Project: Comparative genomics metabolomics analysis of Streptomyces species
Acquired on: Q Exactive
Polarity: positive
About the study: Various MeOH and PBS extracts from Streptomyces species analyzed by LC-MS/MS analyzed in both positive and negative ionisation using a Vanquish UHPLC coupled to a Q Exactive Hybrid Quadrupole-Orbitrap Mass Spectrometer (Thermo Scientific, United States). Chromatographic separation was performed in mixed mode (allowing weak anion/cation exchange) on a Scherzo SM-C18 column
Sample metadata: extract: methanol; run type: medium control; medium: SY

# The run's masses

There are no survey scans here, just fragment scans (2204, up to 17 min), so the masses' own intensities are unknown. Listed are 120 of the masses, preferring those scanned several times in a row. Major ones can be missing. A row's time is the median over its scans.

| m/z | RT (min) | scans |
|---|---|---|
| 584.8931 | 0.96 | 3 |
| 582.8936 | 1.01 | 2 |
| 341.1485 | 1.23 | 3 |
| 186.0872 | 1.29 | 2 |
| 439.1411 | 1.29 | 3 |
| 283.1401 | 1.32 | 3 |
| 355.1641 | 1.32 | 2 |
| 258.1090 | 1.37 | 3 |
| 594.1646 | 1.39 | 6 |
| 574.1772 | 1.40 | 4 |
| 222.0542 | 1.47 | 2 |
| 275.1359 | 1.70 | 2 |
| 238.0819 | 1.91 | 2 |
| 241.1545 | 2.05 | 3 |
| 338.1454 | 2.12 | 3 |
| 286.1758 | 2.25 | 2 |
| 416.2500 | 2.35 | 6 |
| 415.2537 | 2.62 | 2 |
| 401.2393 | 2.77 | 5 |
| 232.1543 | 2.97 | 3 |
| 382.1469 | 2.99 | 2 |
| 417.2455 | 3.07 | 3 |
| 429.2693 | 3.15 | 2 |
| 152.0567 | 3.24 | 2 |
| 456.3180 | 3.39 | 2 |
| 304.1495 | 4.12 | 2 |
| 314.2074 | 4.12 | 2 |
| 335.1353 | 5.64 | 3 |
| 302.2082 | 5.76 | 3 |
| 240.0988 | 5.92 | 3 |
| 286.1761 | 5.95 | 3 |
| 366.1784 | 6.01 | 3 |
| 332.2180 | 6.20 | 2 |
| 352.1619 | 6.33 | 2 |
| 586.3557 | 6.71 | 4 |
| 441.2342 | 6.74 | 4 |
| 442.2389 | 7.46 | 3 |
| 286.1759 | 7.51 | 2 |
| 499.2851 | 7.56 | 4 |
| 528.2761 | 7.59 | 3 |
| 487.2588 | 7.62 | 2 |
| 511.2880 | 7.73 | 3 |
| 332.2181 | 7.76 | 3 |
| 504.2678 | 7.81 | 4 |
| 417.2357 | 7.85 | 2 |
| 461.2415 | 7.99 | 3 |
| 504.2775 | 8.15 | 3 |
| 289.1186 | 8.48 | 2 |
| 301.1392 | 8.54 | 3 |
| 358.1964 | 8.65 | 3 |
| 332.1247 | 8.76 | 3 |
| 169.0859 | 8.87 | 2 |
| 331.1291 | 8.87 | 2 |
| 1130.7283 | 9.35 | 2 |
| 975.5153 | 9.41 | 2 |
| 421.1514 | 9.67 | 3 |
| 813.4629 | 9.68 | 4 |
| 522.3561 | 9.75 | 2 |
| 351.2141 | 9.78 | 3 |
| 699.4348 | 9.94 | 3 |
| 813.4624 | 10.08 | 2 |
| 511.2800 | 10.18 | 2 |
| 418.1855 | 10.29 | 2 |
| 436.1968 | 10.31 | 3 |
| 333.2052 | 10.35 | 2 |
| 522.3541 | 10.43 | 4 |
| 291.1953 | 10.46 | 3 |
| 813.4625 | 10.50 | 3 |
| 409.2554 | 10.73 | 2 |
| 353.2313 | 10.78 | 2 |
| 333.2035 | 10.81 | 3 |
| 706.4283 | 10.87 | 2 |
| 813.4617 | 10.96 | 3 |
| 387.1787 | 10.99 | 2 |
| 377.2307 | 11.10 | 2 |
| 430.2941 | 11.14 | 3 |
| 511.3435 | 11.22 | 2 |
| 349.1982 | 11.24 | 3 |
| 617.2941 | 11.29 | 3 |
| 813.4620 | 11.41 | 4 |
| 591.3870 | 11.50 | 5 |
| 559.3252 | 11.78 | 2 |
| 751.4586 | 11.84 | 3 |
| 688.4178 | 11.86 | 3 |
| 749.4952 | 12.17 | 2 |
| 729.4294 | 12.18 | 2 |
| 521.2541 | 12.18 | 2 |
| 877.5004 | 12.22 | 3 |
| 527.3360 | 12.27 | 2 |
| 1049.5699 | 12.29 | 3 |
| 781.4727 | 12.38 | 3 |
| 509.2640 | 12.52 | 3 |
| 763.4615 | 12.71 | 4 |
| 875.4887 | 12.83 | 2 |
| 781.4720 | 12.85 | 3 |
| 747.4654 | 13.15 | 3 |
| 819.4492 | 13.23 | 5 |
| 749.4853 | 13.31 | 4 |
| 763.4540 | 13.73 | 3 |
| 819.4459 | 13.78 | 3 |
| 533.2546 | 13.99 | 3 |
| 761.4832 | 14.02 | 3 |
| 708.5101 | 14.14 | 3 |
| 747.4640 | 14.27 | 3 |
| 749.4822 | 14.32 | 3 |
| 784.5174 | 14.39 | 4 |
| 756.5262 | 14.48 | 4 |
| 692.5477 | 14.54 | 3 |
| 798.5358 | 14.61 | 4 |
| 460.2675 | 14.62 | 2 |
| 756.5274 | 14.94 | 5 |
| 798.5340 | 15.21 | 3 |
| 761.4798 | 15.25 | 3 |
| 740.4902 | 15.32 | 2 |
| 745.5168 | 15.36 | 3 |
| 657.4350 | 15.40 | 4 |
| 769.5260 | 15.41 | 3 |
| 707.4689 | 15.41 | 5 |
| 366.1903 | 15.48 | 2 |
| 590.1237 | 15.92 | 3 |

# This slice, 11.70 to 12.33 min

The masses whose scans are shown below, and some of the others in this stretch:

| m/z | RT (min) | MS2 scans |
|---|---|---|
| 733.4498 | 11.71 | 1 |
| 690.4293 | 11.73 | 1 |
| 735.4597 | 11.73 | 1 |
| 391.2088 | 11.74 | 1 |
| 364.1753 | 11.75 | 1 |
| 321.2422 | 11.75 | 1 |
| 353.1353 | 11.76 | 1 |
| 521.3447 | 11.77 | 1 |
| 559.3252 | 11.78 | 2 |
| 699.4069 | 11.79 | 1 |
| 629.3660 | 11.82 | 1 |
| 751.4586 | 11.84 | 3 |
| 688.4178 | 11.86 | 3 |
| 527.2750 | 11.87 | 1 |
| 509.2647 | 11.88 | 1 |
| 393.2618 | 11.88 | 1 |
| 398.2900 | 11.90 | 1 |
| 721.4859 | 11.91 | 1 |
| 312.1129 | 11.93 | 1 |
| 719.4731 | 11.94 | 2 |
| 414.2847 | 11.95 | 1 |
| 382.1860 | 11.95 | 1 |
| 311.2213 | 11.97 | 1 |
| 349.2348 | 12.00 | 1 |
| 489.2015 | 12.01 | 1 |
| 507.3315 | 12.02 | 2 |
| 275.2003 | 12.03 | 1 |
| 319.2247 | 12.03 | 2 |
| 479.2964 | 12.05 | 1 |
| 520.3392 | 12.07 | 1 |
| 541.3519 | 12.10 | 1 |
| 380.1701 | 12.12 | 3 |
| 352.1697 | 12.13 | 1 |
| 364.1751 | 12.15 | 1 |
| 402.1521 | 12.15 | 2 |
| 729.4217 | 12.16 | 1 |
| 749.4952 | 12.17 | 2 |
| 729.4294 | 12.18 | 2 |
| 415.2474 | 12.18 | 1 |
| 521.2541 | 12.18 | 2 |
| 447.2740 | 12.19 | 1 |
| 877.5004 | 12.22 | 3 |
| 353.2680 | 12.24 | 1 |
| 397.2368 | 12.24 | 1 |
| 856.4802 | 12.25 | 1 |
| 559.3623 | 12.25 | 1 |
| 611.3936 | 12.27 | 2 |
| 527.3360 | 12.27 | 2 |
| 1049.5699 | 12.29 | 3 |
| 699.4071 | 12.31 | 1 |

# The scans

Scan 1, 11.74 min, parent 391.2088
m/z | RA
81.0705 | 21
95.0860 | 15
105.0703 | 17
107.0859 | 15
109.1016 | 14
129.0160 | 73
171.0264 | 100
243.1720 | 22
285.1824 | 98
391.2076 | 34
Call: Likely formula C20H32O6 ([M+Na]+, ion C20H32NaO6+). Confidence 0.96. Class: Prenol lipids.
Assigned peaks: m/z 391.2076 precursor; m/z 285.1824 C17H26NaO2+; m/z 243.1720 C15H24NaO+; m/z 171.0264 C5H8NaO5+; m/z 129.0160 C3H6NaO4+; m/z 109.1016 C8H13+; m/z 107.0859 C8H11+; m/z 105.0703 C8H9+; m/z 95.0860 C7H11+; m/z 81.0705 C6H9+

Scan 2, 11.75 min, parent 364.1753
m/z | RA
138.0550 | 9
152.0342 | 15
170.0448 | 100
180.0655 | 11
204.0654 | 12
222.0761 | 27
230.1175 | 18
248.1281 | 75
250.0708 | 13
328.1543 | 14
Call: Likely formula C19H25NO6 ([M+H]+, ion C19H26NO6+). Confidence 0.96.
Assigned peaks: m/z 328.1543 C19H22NO4+; m/z 250.0708 C12H12NO5+; m/z 248.1281 C14H18NO3+; m/z 230.1175 C14H16NO2+; m/z 222.0761 C11H12NO4+; m/z 204.0654 C11H10NO3+; m/z 180.0655 C9H10NO3+; m/z 170.0448 C7H8NO4+; m/z 152.0342 C7H6NO3+; m/z 138.0550 C7H8NO2+

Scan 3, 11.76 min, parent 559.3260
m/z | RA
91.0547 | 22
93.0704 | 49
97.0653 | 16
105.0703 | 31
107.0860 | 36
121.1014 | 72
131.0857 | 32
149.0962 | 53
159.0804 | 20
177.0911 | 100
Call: Best ion formula, uncertain: C32H47O8+. This ion alone may not settle the call. Confidence 0.73.
Assigned peaks: m/z 177.0911 C11H13O2+; m/z 159.0804 C11H11O+; m/z 149.0962 C10H13O+; m/z 131.0857 C10H11+; m/z 121.1014 C9H13+; m/z 107.0860 C8H11+; m/z 105.0703 C8H9+; m/z 97.0653 C6H9O+; m/z 93.0704 C7H9+; m/z 91.0547 C7H7+

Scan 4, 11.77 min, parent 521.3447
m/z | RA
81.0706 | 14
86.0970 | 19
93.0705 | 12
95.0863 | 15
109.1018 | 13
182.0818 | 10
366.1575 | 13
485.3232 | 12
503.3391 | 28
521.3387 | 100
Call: Low-mass fragments fit 109.1018 C8H13+, 95.0863 C7H11+, 93.0705 C7H9+, 86.0970 C5H12N+, 81.0706 C6H9+.

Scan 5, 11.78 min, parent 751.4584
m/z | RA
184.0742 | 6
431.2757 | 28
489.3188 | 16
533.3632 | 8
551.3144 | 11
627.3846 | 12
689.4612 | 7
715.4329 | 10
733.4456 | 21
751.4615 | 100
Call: Not annotated.

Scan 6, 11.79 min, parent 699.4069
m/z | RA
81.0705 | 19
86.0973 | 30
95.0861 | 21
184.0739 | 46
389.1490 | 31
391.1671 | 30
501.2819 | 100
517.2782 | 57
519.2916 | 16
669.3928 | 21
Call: Low-mass fragments fit 95.0861 C7H11+, 81.0705 C6H9+.

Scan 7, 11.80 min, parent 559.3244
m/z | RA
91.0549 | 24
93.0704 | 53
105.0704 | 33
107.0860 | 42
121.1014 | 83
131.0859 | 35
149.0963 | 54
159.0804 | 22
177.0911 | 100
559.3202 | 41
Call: Low-mass fragments fit 149.0963 C10H13O+, 131.0859 C10H11+, 121.1014 C9H13+, 107.0860 C8H11+, 105.0704 C8H9+, 93.0704 C7H9+, 91.0549 C7H7+.

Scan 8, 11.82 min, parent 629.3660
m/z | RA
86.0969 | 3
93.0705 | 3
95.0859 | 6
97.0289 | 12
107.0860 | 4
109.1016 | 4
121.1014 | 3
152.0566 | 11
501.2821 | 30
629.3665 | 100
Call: Low-mass fragments fit 121.1014 C9H13+, 109.1016 C8H13+, 107.0860 C8H11+, 97.0289 C5H5O2+, 95.0859 C7H11+, 93.0705 C7H9+, 86.0969 C5H12N+.

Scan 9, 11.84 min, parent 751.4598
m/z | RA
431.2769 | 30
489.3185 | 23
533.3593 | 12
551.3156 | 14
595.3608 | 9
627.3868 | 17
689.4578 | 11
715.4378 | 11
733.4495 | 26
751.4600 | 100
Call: Best ion formula, uncertain: C39H68NaO12+. Confidence 0.65.
Assigned peaks: m/z 751.4600 precursor; m/z 733.4495 C39H66NaO11+; m/z 489.3185 C27H46NaO6+; m/z 431.2769 C24H40NaO5+
Chance of each structure for C39H68O12 [M+Na]+: CCC1(C2OC(C3OC(CO)(OCCOC)C(C)CC3C)CC2C)CCC(C2(C)CCC3(CC(O)C(C)C(C(C)C(OC)C(C)C(=O)O)O3)O2)O1: 0.10; something else: 0.90

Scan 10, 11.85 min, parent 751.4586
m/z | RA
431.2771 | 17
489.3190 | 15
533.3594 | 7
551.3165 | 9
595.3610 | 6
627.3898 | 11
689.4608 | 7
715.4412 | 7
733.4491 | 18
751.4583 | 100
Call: Losses from the precursor: H2O to 733.4491, 2 H2O to 715.4412.

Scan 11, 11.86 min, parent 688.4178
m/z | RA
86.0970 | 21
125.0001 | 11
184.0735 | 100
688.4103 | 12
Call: Likely formula C35H62NO10P ([M+H]+, ion C35H63NO10P+). Confidence 0.86.
Assigned peaks: m/z 184.0735 C5H15NO4P+; m/z 125.0001 C2H6O4P+; m/z 86.0970 C5H12N+

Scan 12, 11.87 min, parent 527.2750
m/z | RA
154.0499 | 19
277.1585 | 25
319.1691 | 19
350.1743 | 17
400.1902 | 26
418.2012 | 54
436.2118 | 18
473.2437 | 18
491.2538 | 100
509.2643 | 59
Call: Likely formula C29H38N2O7 ([M+H]+, ion C29H39N2O7+). Confidence 0.93.
Assigned peaks: m/z 509.2643 C29H37N2O6+; m/z 491.2538 C29H35N2O5+; m/z 473.2437 C29H33N2O4+; m/z 436.2118 C26H30NO5+; m/z 418.2012 C26H28NO4+; m/z 400.1902 C26H26NO3+; m/z 350.1743 C22H24NO3+; m/z 319.1691 C22H23O2+; m/z 277.1585 C20H21O+; m/z 154.0499 C7H8NO3+
Chance of each structure for C29H38N2O7 [M+H]+: 10-epi-hydroxymaltophilin, CCC1CC2CC3C4CC=CC(=O)NCCC(O)C5NC(=O)C(=C(O)C=CC4CC(=O)C3C2(O)C1C)C5=O: 0.18; something else: 0.82

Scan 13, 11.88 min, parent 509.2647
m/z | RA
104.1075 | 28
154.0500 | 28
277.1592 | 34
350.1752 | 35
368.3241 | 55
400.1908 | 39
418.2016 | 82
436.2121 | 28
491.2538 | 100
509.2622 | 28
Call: Appears at about the same time as scan 12, and the two masses fit one molecule, C29H38N2O7, as [M+H]+ there and [M+H-H2O]+ here. The ion is then C29H37N2O6+.
Assigned peaks: m/z 509.2622 precursor; m/z 491.2538 C29H35N2O5+; m/z 436.2121 C26H30NO5+; m/z 418.2016 C26H28NO4+; m/z 400.1908 C26H26NO3+; m/z 350.1752 C22H24NO3+; m/z 277.1592 C20H21O+; m/z 154.0500 C7H8NO3+; m/z 104.1075 C5H14NO+

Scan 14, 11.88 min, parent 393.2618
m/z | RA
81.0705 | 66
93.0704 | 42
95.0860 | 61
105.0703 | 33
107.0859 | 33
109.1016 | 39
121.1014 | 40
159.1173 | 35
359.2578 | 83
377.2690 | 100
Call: Best ion formula, uncertain: C21H38NaO5+. A better scan would help confirm this. Confidence 0.54.
Assigned peaks: m/z 159.1173 C12H15+; m/z 121.1014 C9H13+; m/z 109.1016 C8H13+; m/z 107.0859 C8H11+; m/z 105.0703 C8H9+; m/z 95.0860 C7H11+; m/z 93.0704 C7H9+; m/z 81.0705 C6H9+

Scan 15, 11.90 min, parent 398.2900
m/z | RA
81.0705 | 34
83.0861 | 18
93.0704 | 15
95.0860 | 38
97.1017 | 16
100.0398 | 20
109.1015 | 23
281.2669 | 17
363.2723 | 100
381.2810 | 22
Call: Best ion formula, uncertain: C22H40NO5+. A better scan would help confirm this. Confidence 0.89.
Assigned peaks: m/z 109.1015 C8H13+; m/z 100.0398 C4H6NO2+; m/z 97.1017 C7H13+; m/z 95.0860 C7H11+; m/z 93.0704 C7H9+; m/z 83.0861 C6H11+; m/z 81.0705 C6H9+

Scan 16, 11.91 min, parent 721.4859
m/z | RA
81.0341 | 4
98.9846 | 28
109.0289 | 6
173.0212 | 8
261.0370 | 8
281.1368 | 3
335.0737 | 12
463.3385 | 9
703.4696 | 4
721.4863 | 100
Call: Low-mass fragments fit 109.0289 C6H5O2+, 81.0341 C5H5O+.

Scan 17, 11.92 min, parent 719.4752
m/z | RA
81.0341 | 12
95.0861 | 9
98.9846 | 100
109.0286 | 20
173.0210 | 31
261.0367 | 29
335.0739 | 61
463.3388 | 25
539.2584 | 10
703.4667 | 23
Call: Low-mass fragments fit 109.0286 C6H5O2+, 95.0861 C7H11+, 81.0341 C5H5O+.

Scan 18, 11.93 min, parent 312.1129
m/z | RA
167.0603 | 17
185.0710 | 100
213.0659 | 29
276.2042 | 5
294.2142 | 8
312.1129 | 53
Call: Likely formula C20H13N3O ([M+H]+, ion C20H14N3O+). Confidence 0.98.
Assigned peaks: m/z 312.1129 precursor; m/z 185.0710 C11H9N2O+; m/z 167.0603 C11H7N2+
Chance of each structure for C20H13N3O [M+H]+: (1H-Indol-3-yl)(9H-pyrido[3,4-b]indol-1-yl)methanone, O=C(c1c[nH]c2ccccc12)c1nccc2c1[nH]c1ccccc12: 0.16; Marinoquinoline F, O=C(c1c[nH]c2ccccc12)c1nc2ccccc2c2cc[nH]c12: 0.10; something else: 0.74

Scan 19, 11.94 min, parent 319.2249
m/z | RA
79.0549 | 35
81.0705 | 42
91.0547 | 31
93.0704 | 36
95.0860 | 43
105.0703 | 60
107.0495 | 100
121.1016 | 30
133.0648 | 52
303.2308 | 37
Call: Best ion formula, uncertain: C20H31O3+. Confidence 0.80.
Assigned peaks: m/z 133.0648 C9H9O+; m/z 121.1016 C9H13+; m/z 107.0495 C7H7O+; m/z 105.0703 C8H9+; m/z 95.0860 C7H11+; m/z 93.0704 C7H9+; m/z 91.0547 C7H7+; m/z 81.0705 C6H9+; m/z 79.0549 C6H7+

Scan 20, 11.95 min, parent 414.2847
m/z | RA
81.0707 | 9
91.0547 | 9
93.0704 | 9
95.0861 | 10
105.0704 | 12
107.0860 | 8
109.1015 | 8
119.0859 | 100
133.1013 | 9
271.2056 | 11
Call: Best ion formula, uncertain: C22H40NO6+. Confidence 0.61.
Assigned peaks: m/z 271.2056 C19H27O+; m/z 133.1013 C10H13+; m/z 119.0859 C9H11+; m/z 109.1015 C8H13+; m/z 107.0860 C8H11+; m/z 105.0704 C8H9+; m/z 95.0861 C7H11+; m/z 93.0704 C7H9+; m/z 91.0547 C7H7+; m/z 81.0707 C6H9+

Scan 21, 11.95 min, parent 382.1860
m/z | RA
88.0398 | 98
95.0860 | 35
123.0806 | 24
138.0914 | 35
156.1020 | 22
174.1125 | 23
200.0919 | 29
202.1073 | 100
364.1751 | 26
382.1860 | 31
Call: Likely formula C19H27NO7 ([M+H]+, ion C19H28NO7+). Confidence 0.76.
Assigned peaks: m/z 382.1860 precursor; m/z 364.1751 C19H26NO6+; m/z 202.1073 C9H16NO4+; m/z 200.0919 C9H14NO4+; m/z 174.1125 C8H16NO3+; m/z 156.1020 C8H14NO2+; m/z 138.0914 C8H12NO+; m/z 123.0806 C8H11O+; m/z 95.0860 C7H11+; m/z 88.0398 C3H6NO2+

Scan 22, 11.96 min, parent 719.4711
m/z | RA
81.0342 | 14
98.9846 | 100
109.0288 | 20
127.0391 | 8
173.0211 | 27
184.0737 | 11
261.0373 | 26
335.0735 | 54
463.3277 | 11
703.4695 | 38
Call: Low-mass fragments fit 127.0391 C6H7O3+, 109.0288 C6H5O2+, 81.0342 C5H5O+.

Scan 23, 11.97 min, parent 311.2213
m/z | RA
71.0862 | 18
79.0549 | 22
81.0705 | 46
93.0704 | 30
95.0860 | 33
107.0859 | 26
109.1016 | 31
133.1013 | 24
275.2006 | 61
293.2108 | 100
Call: Ion formula C18H31O4+; adduct and structure open. Confidence 1.00.
Assigned peaks: m/z 293.2108 C18H29O3+; m/z 275.2006 C18H27O2+; m/z 133.1013 C10H13+; m/z 109.1016 C8H13+; m/z 107.0859 C8H11+; m/z 95.0860 C7H11+; m/z 93.0704 C7H9+; m/z 81.0705 C6H9+; m/z 79.0549 C6H7+; m/z 71.0862 C5H11+

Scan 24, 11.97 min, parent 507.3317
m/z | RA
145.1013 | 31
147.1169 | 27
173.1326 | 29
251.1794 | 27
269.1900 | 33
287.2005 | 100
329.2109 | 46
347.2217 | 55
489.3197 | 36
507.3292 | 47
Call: Ion formula C29H47O7+; adduct and structure open. Confidence 1.00.
Assigned peaks: m/z 507.3292 precursor; m/z 347.2217 C21H31O4+; m/z 329.2109 C21H29O3+; m/z 287.2005 C19H27O2+; m/z 269.1900 C19H25O+; m/z 251.1794 C19H23+; m/z 173.1326 C13H17+; m/z 147.1169 C11H15+; m/z 145.1013 C11H13+

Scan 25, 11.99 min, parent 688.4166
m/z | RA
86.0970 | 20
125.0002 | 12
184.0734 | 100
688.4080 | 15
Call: Likely formula C35H62NO10P ([M+H]+, ion C35H63NO10P+). Confidence 0.85.
Assigned peaks: m/z 184.0734 C5H15NO4P+; m/z 125.0002 C2H6O4P+; m/z 86.0970 C5H12N+

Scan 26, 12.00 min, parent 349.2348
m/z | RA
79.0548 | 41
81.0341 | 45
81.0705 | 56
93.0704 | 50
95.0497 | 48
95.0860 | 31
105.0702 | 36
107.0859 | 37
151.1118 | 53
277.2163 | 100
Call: Likely formula C19H34O4 ([M+Na]+, ion C19H34NaO4+). Confidence 0.75. Class: Fatty Acyls. This ion alone may not settle the call.
Assigned peaks: m/z 277.2163 C18H29O2+; m/z 151.1118 C10H15O+; m/z 107.0859 C8H11+; m/z 105.0702 C8H9+; m/z 95.0860 C7H11+; m/z 95.0497 C6H7O+; m/z 93.0704 C7H9+; m/z 81.0705 C6H9+; m/z 81.0341 C5H5O+; m/z 79.0548 C6H7+

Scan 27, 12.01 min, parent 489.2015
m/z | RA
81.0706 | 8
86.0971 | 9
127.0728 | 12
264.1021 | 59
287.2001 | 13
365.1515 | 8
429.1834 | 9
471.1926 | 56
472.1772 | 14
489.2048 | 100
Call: Ion formula C28H29N2O6+; adduct and structure open. Confidence 0.92.
Assigned peaks: m/z 489.2048 precursor; m/z 472.1772 C28H26NO6+; m/z 471.1926 C28H27N2O5+; m/z 429.1834 C26H25N2O4+; m/z 365.1515 C21H21N2O4+; m/z 264.1021 C17H14NO2+; m/z 86.0971 C5H12N+; m/z 81.0706 C6H9+

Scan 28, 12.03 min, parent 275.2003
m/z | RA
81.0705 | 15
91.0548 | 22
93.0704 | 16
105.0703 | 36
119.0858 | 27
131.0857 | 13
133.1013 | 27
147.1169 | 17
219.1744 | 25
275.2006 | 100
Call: Ion formula C18H27O2+; adduct and structure open. Confidence 1.00.
Assigned peaks: m/z 275.2006 precursor; m/z 219.1744 C15H23O+; m/z 147.1169 C11H15+; m/z 133.1013 C10H13+; m/z 131.0857 C10H11+; m/z 119.0858 C9H11+; m/z 105.0703 C8H9+; m/z 93.0704 C7H9+; m/z 91.0548 C7H7+; m/z 81.0705 C6H9+

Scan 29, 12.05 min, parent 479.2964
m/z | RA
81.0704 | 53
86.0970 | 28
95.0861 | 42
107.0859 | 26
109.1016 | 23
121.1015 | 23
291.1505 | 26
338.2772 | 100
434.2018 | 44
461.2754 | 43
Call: Best ion formula, uncertain: C23H45NO7P+. What was isolated is the M+1 isotope of that ion. Confidence 0.51.

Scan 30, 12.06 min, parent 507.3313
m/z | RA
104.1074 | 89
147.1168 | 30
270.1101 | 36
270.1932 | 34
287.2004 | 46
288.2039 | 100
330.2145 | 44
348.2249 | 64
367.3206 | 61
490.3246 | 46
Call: Low-mass fragments fit 147.1168 C11H15+, 104.1074 C5H14NO+.

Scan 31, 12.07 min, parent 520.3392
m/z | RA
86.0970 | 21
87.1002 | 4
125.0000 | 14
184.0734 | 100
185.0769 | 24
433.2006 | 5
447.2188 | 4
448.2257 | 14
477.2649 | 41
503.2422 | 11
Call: Tentatively the lipid LPC 18:2 (C26H50NO7P, [M+H]+). Confidence 0.58.
Assigned peaks: m/z 184.0734 C5H15NO4P+; m/z 125.0000 C2H6O4P+; m/z 86.0970 C5H12N+

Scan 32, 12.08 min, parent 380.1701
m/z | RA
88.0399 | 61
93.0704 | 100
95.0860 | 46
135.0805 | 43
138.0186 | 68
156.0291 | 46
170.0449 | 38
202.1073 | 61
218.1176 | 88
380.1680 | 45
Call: Likely formula C19H25NO7 ([M+H]+, ion C19H26NO7+). Confidence 0.78.
Assigned peaks: m/z 380.1680 precursor; m/z 218.1176 C13H16NO2+; m/z 202.1073 C9H16NO4+; m/z 170.0449 C7H8NO4+; m/z 156.0291 C6H6NO4+; m/z 138.0186 C6H4NO3+; m/z 135.0805 C9H11O+; m/z 95.0860 C7H11+; m/z 93.0704 C7H9+; m/z 88.0399 C3H6NO2+

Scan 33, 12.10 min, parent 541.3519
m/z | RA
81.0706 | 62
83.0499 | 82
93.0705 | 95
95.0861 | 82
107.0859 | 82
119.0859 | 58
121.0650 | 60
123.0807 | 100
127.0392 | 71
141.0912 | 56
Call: Likely formula C33H48O6 ([M+H]+, ion C33H49O6+). Confidence 0.74.
Assigned peaks: m/z 141.0912 C8H13O2+; m/z 127.0392 C6H7O3+; m/z 123.0807 C8H11O+; m/z 121.0650 C8H9O+; m/z 119.0859 C9H11+; m/z 107.0859 C8H11+; m/z 95.0861 C7H11+; m/z 93.0705 C7H9+; m/z 83.0499 C5H7O+; m/z 81.0706 C6H9+
Chance of each structure for C33H48O6 [M+H]+: Leptomycin, CCC(C=CC1OC(=O)C=CC1C)=CC(C)CC=CC(C)=CC(C)C(=O)C(C)C(O)C(C)CC(C)=CC(=O)O: 0.19; something else: 0.81

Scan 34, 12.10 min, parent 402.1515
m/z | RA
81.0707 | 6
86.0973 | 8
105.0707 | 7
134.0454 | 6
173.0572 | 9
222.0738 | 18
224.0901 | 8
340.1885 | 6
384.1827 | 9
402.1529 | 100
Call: Likely formula C19H25NO7 ([M+Na]+, ion C19H25NNaO7+). This ion alone may not settle the call. Confidence 0.73.
Assigned peaks: m/z 402.1529 precursor; m/z 224.0901 C9H15NNaO4+; m/z 222.0738 C9H13NNaO4+; m/z 173.0572 C9H10NaO2+; m/z 134.0454 C4H8NO4+; m/z 105.0707 C8H9+; m/z 86.0973 C5H12N+; m/z 81.0707 C6H9+

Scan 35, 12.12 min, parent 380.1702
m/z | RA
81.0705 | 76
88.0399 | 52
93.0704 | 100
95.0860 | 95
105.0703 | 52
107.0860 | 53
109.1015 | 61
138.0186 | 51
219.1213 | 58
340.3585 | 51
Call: Likely formula C19H25NO7 ([M+H]+, ion C19H26NO7+). A better scan would help confirm this. Confidence 0.72.
Assigned peaks: m/z 138.0186 C6H4NO3+; m/z 109.1015 C8H13+; m/z 107.0860 C8H11+; m/z 105.0703 C8H9+; m/z 95.0860 C7H11+; m/z 93.0704 C7H9+; m/z 88.0399 C3H6NO2+; m/z 81.0705 C6H9+

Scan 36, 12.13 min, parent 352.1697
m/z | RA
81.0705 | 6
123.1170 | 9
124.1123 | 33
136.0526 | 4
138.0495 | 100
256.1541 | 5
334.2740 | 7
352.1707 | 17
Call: Low-mass fragments fit 124.1123 C8H14N+, 123.1170 C9H15+, 81.0705 C6H9+.

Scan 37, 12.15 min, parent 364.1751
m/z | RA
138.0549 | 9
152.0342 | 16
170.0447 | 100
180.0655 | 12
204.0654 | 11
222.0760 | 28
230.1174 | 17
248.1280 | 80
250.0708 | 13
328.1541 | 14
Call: Likely formula C19H25NO6 ([M+H]+, ion C19H26NO6+). Confidence 0.96.
Assigned peaks: m/z 328.1541 C19H22NO4+; m/z 250.0708 C12H12NO5+; m/z 248.1280 C14H18NO3+; m/z 230.1174 C14H16NO2+; m/z 222.0760 C11H12NO4+; m/z 204.0654 C11H10NO3+; m/z 180.0655 C9H10NO3+; m/z 170.0447 C7H8NO4+; m/z 152.0342 C7H6NO3+; m/z 138.0549 C7H8NO2+

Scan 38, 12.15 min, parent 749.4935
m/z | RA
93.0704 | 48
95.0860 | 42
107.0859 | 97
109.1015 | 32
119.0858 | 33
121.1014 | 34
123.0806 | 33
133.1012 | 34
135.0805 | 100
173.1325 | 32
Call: Low-mass fragments fit 173.1325 C13H17+, 135.0805 C9H11O+, 133.1012 C10H13+, 123.0806 C8H11O+, 121.1014 C9H13+, 119.0858 C9H11+, 109.1015 C8H13+, 107.0859 C8H11+, 95.0860 C7H11+, 93.0704 C7H9+. Candidate ion formulas, none certain: C41H69N2O10+, score 0.24.

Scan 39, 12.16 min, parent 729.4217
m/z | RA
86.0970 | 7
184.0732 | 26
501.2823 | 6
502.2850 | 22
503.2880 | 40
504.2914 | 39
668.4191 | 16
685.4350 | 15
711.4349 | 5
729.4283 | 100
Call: Losses from the precursor: CO2 to 685.4350. Low-mass fragments fit 86.0970 C5H12N+.

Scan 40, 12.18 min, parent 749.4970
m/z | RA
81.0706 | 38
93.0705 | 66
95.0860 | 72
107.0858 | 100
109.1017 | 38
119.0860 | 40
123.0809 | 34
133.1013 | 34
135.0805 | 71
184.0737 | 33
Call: Low-mass fragments fit 135.0805 C9H11O+, 133.1013 C10H13+, 123.0809 C8H11O+, 119.0860 C9H11+, 109.1017 C8H13+, 107.0858 C8H11+, 95.0860 C7H11+, 93.0705 C7H9+, 81.0706 C6H9+.

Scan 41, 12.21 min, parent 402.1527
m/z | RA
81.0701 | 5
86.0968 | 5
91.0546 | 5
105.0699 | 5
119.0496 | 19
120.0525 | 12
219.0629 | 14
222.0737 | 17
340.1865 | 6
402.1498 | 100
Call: Low-mass fragments fit 105.0699 C8H9+, 91.0546 C7H7+, 86.0968 C5H12N+, 81.0701 C6H9+.

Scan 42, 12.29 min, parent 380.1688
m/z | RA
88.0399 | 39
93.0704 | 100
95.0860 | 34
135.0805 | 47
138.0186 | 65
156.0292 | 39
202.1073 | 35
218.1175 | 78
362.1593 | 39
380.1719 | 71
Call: Likely formula C19H25NO7 ([M+H]+, ion C19H26NO7+). Confidence 0.78.
Assigned peaks: m/z 380.1719 precursor; m/z 362.1593 C19H24NO6+; m/z 218.1175 C13H16NO2+; m/z 202.1073 C9H16NO4+; m/z 156.0292 C6H6NO4+; m/z 138.0186 C6H4NO3+; m/z 135.0805 C9H11O+; m/z 95.0860 C7H11+; m/z 93.0704 C7H9+; m/z 88.0399 C3H6NO2+

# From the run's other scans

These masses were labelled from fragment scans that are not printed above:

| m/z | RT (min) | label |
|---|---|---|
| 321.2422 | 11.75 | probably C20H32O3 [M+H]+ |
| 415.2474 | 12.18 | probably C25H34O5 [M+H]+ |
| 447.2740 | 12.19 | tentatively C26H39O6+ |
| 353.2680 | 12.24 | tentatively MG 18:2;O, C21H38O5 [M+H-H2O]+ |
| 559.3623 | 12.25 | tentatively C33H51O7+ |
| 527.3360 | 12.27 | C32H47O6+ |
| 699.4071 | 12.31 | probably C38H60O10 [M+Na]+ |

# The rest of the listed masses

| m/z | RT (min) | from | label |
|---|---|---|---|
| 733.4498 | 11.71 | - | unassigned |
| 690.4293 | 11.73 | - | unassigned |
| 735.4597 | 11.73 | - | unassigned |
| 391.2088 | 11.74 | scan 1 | probably C20H32O6 [M+Na]+ |
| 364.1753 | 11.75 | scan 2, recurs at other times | probably C19H25NO6 [M+H]+ (perhaps background, or a peak's tail) |
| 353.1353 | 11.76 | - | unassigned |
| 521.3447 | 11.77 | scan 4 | unassigned |
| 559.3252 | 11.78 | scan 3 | tentatively C32H47O8+ |
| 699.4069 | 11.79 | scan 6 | unassigned |
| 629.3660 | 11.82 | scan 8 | unassigned |
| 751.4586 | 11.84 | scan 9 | tentatively C39H68NaO12+ |
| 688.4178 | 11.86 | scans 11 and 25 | probably C35H62NO10P [M+H]+ |
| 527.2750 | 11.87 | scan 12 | probably C29H38N2O7 [M+H]+ |
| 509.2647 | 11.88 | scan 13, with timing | probably [M+H-H2O]+ of the molecule that gives 527.2750 (C29H38N2O7) |
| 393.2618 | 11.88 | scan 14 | tentatively C21H38NaO5+ |
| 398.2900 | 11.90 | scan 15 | tentatively C22H40NO5+ |
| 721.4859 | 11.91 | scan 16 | unassigned |
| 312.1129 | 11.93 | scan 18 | probably C20H13N3O [M+H]+ |
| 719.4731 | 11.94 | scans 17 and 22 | unassigned |
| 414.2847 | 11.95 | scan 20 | tentatively C22H40NO6+ |
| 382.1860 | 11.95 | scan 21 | probably C19H27NO7 [M+H]+ |
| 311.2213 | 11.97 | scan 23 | C18H31O4+ |
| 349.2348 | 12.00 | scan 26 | probably C19H34O4 [M+Na]+ |
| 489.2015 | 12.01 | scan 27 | C28H29N2O6+ |
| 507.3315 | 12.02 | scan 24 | C29H47O7+ |
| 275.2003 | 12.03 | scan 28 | C18H27O2+ |
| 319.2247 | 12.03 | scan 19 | tentatively C20H31O3+ |
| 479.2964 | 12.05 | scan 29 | perhaps an isotope peak of C23H45NO7P+ |
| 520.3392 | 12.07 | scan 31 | tentatively LPC 18:2, C26H50NO7P [M+H]+ |
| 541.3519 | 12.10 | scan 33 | probably C33H48O6 [M+H]+ |
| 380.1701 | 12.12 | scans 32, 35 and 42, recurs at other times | probably C19H25NO7 [M+H]+ (perhaps background, or a peak's tail) |
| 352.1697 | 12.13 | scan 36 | unassigned |
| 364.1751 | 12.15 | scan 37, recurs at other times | probably C19H25NO6 [M+H]+ (perhaps background, or a peak's tail) |
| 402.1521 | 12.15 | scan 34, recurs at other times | probably C19H25NO7 [M+Na]+ (perhaps background, or a peak's tail) |
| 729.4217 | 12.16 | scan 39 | unassigned |
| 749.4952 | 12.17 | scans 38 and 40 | unassigned |
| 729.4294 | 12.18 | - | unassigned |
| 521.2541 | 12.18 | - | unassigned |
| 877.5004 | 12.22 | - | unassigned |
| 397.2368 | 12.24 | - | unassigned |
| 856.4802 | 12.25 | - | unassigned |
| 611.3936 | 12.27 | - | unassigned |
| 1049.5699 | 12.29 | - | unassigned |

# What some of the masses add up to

- At 11.87 min, 2 masses probably come from one molecule, C29H38N2O7: 527.2750 [M+H]+ and 509.2647 [M+H-H2O]+.